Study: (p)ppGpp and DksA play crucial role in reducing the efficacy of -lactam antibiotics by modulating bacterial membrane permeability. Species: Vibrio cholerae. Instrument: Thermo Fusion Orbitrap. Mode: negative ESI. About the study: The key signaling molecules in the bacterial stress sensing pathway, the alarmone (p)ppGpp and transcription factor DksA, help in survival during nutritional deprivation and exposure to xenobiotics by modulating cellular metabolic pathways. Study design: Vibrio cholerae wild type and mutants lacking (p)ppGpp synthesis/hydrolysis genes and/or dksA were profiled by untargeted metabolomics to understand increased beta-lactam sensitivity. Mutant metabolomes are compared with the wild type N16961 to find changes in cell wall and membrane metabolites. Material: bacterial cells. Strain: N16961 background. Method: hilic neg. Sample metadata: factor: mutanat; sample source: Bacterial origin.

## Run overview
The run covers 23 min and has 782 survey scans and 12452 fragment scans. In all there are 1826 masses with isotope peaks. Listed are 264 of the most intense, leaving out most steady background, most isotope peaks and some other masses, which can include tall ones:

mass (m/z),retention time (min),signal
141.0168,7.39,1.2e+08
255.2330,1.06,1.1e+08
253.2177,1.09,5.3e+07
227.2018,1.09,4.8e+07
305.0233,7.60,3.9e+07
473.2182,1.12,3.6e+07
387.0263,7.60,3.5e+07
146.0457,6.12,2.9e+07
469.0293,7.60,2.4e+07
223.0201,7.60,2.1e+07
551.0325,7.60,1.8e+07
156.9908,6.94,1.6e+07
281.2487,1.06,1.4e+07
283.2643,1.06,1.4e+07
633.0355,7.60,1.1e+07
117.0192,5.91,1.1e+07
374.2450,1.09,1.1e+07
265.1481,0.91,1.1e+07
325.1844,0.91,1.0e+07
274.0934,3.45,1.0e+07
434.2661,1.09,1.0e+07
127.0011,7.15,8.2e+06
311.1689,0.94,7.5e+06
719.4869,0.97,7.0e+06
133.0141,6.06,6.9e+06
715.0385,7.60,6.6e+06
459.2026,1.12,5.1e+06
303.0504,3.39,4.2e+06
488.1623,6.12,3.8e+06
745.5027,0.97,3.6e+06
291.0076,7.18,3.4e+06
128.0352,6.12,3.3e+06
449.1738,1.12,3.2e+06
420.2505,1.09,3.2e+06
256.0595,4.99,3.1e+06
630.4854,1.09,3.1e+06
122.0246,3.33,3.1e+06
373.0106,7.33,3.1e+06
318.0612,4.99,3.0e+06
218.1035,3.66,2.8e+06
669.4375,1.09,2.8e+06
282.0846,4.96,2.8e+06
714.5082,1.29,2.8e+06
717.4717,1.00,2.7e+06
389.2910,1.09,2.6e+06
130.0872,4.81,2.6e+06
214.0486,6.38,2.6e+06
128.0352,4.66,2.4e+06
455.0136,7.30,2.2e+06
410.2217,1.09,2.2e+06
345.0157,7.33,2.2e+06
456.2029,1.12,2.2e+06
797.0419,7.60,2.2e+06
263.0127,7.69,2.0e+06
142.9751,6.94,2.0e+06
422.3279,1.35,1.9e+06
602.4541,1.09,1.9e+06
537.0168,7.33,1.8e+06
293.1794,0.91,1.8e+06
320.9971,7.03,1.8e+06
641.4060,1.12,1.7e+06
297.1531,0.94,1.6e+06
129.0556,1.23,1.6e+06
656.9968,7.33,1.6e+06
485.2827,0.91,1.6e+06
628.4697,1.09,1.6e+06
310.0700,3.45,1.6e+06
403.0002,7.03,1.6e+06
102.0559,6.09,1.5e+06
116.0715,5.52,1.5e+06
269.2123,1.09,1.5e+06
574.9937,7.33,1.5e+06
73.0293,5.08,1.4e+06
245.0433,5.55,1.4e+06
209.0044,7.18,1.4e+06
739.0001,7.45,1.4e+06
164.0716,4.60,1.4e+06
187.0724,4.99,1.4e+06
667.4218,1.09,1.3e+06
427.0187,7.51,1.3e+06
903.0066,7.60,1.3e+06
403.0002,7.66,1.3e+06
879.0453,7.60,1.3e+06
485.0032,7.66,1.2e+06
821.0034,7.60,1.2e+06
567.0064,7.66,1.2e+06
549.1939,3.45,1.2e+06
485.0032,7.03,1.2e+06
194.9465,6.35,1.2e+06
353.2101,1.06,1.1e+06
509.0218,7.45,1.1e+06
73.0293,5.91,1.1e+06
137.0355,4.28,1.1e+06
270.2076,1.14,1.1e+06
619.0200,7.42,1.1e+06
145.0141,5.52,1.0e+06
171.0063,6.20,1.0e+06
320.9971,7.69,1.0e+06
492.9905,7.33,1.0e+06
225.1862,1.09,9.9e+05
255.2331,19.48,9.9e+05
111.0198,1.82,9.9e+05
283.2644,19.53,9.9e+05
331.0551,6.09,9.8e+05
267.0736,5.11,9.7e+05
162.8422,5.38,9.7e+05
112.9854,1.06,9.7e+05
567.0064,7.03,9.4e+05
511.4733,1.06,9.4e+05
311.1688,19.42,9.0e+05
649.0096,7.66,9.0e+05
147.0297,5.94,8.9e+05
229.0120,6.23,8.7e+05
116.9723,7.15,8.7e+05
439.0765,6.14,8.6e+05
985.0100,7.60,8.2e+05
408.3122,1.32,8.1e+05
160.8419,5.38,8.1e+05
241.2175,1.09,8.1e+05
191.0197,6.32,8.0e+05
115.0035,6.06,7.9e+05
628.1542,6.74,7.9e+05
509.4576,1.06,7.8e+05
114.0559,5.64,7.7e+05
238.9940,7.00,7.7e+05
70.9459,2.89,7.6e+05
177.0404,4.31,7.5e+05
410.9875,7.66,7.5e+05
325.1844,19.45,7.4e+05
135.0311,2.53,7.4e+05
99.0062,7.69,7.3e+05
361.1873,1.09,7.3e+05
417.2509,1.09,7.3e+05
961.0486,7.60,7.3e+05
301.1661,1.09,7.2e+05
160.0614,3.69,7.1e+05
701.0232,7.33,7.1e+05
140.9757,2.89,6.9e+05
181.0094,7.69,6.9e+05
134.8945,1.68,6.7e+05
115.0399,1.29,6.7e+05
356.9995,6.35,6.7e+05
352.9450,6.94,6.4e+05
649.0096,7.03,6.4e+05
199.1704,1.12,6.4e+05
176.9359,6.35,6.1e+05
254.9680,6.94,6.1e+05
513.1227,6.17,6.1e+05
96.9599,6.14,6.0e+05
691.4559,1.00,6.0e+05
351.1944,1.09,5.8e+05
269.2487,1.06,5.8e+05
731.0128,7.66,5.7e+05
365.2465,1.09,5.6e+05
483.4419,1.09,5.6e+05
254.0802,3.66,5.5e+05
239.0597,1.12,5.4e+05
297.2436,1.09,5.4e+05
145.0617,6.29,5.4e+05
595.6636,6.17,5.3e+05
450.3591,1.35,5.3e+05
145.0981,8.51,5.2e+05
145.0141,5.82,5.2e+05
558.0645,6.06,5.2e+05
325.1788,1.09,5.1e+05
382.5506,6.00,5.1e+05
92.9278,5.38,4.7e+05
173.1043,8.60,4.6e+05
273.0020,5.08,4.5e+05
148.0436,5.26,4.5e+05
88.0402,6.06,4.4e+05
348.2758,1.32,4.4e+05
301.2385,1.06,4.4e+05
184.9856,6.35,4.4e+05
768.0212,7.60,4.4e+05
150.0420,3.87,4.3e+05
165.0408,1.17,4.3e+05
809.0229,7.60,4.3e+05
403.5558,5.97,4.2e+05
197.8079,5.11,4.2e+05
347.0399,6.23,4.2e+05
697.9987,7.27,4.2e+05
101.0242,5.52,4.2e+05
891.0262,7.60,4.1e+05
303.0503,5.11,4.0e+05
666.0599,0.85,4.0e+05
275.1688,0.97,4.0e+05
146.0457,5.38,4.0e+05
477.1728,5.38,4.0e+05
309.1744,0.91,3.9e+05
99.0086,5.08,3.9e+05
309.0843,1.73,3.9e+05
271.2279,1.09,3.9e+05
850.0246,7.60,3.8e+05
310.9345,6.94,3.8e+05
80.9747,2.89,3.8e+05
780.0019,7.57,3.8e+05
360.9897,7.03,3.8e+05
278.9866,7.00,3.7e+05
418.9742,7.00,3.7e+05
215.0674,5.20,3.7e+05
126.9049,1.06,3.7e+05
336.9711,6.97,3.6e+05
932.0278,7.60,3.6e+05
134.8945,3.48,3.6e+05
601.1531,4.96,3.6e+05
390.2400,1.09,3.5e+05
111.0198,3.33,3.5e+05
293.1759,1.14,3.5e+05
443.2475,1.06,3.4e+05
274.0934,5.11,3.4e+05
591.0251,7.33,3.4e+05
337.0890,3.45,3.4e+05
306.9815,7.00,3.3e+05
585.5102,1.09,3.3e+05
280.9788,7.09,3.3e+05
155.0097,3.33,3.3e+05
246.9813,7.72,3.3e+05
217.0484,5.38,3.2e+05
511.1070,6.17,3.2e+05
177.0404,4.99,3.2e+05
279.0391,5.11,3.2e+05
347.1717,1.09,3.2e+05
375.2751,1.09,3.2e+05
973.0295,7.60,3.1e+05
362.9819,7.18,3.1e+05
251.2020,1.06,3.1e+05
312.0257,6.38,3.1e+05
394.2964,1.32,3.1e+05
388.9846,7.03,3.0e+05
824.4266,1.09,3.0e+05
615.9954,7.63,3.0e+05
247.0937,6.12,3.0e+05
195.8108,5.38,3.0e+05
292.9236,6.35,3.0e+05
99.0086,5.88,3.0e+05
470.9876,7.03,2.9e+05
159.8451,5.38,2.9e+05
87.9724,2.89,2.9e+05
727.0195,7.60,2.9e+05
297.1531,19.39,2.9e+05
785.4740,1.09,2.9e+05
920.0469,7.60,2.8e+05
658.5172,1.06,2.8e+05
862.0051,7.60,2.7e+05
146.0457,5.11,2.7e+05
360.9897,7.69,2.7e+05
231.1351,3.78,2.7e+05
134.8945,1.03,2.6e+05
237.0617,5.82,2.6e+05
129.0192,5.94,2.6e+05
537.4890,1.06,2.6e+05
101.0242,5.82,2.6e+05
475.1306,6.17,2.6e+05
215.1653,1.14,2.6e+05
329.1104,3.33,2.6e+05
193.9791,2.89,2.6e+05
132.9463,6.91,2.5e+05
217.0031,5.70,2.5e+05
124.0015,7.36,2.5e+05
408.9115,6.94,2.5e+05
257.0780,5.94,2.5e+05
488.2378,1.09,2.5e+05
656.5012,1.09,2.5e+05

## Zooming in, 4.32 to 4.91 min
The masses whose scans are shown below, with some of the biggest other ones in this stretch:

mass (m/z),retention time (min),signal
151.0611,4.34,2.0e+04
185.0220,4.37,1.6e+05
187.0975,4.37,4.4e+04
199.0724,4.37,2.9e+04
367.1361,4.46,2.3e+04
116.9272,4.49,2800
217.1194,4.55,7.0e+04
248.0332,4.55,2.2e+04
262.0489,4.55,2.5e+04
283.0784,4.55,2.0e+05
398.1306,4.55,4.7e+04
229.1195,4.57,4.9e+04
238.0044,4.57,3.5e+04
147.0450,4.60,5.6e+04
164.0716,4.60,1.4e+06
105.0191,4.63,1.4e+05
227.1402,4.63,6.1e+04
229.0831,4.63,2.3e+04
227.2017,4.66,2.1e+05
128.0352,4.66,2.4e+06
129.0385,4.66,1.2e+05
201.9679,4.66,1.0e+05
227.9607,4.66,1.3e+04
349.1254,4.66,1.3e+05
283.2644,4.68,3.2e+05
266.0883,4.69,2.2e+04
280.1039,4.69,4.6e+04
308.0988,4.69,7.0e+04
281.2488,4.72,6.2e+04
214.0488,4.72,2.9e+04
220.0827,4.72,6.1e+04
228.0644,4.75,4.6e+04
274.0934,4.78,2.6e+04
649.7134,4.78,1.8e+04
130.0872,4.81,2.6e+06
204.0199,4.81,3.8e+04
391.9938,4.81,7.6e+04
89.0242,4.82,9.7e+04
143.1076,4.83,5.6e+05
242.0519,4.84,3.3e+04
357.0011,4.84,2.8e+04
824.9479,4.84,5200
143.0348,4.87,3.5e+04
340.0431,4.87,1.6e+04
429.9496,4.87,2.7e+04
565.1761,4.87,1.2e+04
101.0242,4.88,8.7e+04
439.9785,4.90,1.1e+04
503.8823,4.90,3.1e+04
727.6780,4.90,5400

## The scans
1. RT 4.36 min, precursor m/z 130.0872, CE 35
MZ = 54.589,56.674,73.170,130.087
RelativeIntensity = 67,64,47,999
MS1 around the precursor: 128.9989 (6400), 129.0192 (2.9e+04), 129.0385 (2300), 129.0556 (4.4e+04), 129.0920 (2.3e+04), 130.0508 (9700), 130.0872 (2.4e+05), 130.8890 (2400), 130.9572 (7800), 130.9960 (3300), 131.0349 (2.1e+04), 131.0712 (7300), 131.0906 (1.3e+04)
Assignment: Ion formula C6H12NO2-; adduct and structure open. A better scan would help confirm this.

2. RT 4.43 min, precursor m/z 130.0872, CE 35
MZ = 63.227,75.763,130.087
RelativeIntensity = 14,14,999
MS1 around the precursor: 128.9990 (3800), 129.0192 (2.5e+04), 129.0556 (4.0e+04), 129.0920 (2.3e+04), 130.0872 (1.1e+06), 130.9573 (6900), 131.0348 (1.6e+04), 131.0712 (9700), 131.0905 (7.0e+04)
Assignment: Ion formula C6H12NO2-; adduct and structure open. A better scan would help confirm this.

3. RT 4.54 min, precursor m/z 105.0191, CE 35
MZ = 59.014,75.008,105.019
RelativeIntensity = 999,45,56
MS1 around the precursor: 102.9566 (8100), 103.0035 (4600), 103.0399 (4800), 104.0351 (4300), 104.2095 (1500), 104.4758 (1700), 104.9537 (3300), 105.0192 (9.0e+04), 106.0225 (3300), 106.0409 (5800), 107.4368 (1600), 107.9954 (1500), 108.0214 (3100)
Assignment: Ion formula probably C3H5O4-.
Peak formulas, by exact mass:
  59.014 C2H3O2- loss of CH2O2
  75.008 C2H3O3- loss of CH2O
  105.019 C3H5O4- precursor

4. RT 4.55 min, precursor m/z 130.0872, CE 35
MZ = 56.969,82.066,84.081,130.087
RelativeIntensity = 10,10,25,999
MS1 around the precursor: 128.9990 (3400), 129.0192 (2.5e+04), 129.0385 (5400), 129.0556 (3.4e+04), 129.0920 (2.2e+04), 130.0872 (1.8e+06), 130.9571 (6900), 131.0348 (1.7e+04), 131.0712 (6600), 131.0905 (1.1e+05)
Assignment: Ion formula C6H12NO2-; adduct and structure open.
Peak formulas, by exact mass:
  82.066 C5H8N- loss of CH4O2
  84.081 C5H10N- loss of CH2O2
  130.087 C6H12NO2- precursor

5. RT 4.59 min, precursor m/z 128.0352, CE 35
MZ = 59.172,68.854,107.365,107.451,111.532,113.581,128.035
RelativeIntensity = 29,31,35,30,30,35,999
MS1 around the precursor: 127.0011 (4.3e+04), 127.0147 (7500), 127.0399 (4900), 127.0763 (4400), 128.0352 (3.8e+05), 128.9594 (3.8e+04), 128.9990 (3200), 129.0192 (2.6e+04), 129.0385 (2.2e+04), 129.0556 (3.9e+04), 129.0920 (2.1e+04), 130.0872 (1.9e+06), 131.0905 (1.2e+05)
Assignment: Ion formula probably C5H6NO3-. A better scan would help confirm this.

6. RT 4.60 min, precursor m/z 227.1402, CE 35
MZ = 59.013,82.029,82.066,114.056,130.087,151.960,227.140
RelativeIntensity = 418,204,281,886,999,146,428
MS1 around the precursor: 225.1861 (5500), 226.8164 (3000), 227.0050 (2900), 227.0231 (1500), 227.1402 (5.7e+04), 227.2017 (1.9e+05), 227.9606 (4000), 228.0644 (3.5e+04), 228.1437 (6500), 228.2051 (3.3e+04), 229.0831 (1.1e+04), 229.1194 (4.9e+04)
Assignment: C11H19N2O3-; most likely C11H20N2O3 as [M-H]-. No structure assigned.
Peak formulas, by exact mass:
  59.013 C2H3O2-
  82.029 C4H4NO-
  82.066 C5H8N-
  114.056 C5H8NO2-
  130.087 C6H12NO2- loss of C5H7NO
  227.140 C11H19N2O3- precursor

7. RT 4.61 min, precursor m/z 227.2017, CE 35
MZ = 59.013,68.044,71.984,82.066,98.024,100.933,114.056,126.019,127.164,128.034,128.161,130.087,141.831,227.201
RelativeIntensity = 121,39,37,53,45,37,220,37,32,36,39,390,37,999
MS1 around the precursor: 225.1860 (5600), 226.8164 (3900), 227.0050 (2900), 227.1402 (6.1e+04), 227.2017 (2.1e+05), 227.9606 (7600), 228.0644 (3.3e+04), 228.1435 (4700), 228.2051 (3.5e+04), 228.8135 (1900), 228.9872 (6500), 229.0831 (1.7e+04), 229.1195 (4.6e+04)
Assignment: C14H27O2-; most likely C14H28O2 as [M-H]-. No structure assigned.

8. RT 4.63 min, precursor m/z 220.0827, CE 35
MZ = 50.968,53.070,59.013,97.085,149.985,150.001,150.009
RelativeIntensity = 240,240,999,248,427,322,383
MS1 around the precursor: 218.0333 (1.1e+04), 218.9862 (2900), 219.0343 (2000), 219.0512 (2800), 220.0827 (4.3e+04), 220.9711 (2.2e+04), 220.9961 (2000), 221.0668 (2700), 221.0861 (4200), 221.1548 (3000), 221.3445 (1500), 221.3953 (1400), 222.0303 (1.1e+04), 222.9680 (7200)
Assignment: Ion formula probably C8H14NO6-. Much of the strong signal is not assigned to this ion.

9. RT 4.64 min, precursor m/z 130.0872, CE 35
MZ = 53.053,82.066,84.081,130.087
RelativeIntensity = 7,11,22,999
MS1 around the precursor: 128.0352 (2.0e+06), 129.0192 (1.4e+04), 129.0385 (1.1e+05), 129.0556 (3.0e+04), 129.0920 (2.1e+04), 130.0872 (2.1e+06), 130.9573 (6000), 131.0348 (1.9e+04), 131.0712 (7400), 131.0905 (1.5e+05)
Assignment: Ion formula C6H12NO2-; adduct and structure open.
Peak formulas, by exact mass:
  82.066 C5H8N- loss of CH4O2
  84.081 C5H10N- loss of CH2O2
  130.087 C6H12NO2- precursor

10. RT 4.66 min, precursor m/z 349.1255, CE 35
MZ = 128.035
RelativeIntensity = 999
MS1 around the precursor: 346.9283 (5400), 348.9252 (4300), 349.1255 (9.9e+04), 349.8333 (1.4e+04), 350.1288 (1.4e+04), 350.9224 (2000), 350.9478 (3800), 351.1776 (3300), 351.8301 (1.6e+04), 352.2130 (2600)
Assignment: Ion formula probably C13H21N2O9-.
Peak formulas, by exact mass:
  128.035 C5H6NO3-

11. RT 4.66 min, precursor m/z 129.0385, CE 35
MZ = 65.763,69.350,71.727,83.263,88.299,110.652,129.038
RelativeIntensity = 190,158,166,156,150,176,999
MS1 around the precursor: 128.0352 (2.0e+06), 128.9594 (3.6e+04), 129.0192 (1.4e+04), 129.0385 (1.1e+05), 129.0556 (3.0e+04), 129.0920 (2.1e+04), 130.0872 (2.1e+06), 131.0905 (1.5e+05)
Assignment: Ion formula probably C5H6NO3-. The selected precursor is its M+1 isotope peak. The spectrum may be mixed.

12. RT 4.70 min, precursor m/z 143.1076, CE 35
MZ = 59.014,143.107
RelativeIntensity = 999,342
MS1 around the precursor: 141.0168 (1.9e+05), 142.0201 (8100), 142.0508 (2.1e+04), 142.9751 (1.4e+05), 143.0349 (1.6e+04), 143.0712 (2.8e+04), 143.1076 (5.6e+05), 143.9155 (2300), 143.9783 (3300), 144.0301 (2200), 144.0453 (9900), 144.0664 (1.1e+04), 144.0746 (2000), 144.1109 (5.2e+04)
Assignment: C8H15O2-; most likely C8H16O2 as [M-H]-. No structure assigned. A better scan would help confirm this.
Peak formulas, by exact mass:
  59.014 C2H3O2- loss of C6H12
  143.107 C8H15O2- precursor
Ranked candidates for C8H16O2 [M-H]-:
  22% Hexyl acetate, CCCCCCOC(C)=O
  78% none of these

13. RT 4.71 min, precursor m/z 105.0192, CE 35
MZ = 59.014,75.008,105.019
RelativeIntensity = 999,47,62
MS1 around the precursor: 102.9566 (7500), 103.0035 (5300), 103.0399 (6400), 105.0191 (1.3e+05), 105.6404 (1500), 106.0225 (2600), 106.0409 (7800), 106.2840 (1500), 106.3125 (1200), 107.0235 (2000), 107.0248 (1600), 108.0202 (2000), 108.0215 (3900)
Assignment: Ion formula C3H5O4-; adduct and structure open.
Peak formulas, by exact mass:
  59.014 C2H3O2- loss of CH2O2
  75.008 C2H3O3- loss of CH2O
  105.019 C3H5O4- precursor

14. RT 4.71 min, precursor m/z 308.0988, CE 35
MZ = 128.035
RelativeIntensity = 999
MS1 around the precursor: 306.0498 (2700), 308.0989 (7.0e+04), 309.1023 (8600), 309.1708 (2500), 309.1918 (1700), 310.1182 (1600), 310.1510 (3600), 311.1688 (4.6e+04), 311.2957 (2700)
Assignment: Ion formula C11H18NO9-; adduct and structure open.
Peak formulas, by exact mass:
  128.035 C5H6NO3-
Ranked candidates for C11H19NO9 [M-H]-:
  22% NC(CCC(=O)OC1OC(CO)C(O)C(O)C1O)C(=O)O
  3% NC(CCC(=O)O)C(=O)OCC(O)C(O)C(O)C(O)C=O
  75% none of these

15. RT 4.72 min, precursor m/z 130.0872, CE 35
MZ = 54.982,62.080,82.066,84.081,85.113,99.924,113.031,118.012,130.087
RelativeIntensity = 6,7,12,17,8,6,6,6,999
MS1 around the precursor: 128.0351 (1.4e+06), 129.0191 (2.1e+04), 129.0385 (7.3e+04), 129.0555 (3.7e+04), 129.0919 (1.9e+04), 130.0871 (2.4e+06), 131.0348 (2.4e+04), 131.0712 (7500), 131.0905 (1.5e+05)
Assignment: Ion formula probably C6H12NO2-.

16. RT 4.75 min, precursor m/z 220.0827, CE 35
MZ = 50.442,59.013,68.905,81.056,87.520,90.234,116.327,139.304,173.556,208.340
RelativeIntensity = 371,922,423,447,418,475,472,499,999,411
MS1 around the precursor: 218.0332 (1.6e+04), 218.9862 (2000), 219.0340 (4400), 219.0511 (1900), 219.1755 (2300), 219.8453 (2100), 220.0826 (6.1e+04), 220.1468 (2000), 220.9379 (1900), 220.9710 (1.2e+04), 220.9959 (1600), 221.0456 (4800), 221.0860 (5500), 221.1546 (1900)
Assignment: C8H14NO6-; most likely C8H15NO6 as [M-H]-. No structure assigned. Much of the strong signal is not assigned to this ion.

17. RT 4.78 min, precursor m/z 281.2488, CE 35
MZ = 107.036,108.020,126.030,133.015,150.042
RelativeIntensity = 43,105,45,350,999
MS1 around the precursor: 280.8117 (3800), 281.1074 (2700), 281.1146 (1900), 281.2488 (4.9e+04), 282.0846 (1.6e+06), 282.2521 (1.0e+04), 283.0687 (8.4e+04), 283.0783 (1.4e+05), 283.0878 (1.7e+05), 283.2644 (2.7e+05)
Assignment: Ion formula probably C18H33O2-. Much of the strong signal is not assigned to this ion.

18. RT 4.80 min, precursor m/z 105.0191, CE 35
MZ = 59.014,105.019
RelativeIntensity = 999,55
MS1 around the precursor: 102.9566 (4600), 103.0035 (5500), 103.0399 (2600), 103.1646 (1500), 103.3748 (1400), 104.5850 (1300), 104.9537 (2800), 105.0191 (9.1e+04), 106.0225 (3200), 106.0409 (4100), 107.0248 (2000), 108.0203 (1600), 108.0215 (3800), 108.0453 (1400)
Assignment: Ion formula C3H5O4-; adduct and structure open.
Peak formulas, by exact mass:
  59.014 C2H3O2- loss of CH2O2
  105.019 C3H5O4- precursor

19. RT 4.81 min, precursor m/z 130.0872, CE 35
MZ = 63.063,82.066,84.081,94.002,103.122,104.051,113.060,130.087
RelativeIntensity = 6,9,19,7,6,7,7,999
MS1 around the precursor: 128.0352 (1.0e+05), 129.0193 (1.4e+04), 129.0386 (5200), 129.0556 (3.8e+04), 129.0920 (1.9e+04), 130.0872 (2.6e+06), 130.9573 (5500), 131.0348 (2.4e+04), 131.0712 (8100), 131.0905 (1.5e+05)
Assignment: Ion formula C6H12NO2-; adduct and structure open.
Peak formulas, by exact mass:
  82.066 C5H8N- loss of CH4O2
  84.081 C5H10N- loss of CH2O2
  113.060 C6H9O2- loss of NH3
  130.087 C6H12NO2- precursor

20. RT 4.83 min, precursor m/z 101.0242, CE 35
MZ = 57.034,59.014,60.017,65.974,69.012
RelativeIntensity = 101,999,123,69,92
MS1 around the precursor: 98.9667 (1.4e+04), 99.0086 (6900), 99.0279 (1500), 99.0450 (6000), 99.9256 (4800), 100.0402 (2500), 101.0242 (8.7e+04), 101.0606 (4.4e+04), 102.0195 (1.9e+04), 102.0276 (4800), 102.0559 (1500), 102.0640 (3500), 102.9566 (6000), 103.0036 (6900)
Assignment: Ion formula C4H5O3-; adduct and structure open.
Peak formulas, by exact mass:
  57.034 C3H5O- loss of CO2
  59.014 C2H3O2- loss of C2H2O

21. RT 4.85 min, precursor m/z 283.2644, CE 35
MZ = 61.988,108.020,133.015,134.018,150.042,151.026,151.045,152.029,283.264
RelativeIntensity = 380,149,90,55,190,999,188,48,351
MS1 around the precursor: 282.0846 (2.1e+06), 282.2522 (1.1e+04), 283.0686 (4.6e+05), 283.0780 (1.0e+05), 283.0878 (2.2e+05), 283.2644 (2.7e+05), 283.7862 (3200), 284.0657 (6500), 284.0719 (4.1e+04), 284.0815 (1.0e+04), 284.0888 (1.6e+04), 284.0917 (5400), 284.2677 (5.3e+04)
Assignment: Ion formula probably C18H35O2-. Much of the strong signal is not assigned to this ion. The spectrum may be mixed.

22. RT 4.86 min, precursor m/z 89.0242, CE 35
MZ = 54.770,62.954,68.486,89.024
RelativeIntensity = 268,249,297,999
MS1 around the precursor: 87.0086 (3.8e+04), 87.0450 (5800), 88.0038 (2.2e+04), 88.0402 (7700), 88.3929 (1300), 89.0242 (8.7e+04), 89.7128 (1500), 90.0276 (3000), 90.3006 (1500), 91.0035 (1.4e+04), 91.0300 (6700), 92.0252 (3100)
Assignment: Ion formula probably C3H5O3-. May be an in-source fragment.

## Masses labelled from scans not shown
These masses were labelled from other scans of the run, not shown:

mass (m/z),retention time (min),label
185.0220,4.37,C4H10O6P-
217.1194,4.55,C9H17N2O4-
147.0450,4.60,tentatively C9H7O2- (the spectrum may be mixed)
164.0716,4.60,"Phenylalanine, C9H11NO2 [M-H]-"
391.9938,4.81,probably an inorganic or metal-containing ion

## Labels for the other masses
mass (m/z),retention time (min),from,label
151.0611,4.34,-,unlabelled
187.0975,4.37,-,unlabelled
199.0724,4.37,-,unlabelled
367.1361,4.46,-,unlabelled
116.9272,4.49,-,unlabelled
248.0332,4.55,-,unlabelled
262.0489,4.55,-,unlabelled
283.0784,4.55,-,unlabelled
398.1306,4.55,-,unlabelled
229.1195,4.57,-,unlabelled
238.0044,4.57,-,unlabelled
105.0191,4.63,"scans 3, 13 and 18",tentatively C3H5O4-
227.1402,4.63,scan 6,probably C11H20N2O3 [M-H]-
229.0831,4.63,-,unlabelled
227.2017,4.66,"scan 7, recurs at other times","probably C14H28O2 [M-H]- (perhaps background, or a peak's tail)"
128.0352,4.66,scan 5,tentatively C5H6NO3-
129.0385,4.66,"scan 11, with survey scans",probably an isotope peak of 128.0352
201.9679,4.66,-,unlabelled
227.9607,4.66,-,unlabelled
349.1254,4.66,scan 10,tentatively C13H21N2O9-
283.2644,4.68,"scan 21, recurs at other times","tentatively C18H35O2- (the spectrum may be mixed) (perhaps background, or a peak's tail)"
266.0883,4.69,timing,probably [M+HCOO]- of the molecule that gives 220.0827 (C8H15NO6)
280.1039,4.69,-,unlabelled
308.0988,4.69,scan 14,C11H18NO9-
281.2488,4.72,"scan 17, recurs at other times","tentatively C18H33O2- (the spectrum may be mixed) (perhaps background, or a peak's tail)"
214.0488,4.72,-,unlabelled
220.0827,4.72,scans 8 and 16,probably C8H15NO6 [M-H]- (the spectrum may be mixed)
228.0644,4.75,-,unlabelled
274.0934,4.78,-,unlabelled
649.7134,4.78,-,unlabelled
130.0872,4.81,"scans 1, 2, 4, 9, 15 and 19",probably C6H12NO2-
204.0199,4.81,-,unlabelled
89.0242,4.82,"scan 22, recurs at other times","tentatively C3H5O3- (perhaps background, or a peak's tail)"
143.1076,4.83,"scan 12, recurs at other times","probably C8H16O2 [M-H]- (perhaps background, or a peak's tail)"
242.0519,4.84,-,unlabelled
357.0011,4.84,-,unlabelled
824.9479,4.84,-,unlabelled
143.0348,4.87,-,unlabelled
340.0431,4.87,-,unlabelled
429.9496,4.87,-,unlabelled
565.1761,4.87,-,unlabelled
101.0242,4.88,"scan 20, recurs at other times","C4H5O3- (perhaps background, or a peak's tail)"
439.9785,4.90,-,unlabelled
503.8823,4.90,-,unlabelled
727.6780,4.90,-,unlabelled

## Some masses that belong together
- At 4.72 min, 2 masses probably come from one molecule, C8H15NO6: 220.0827 [M-H]- and 266.0883 [M+HCOO]-.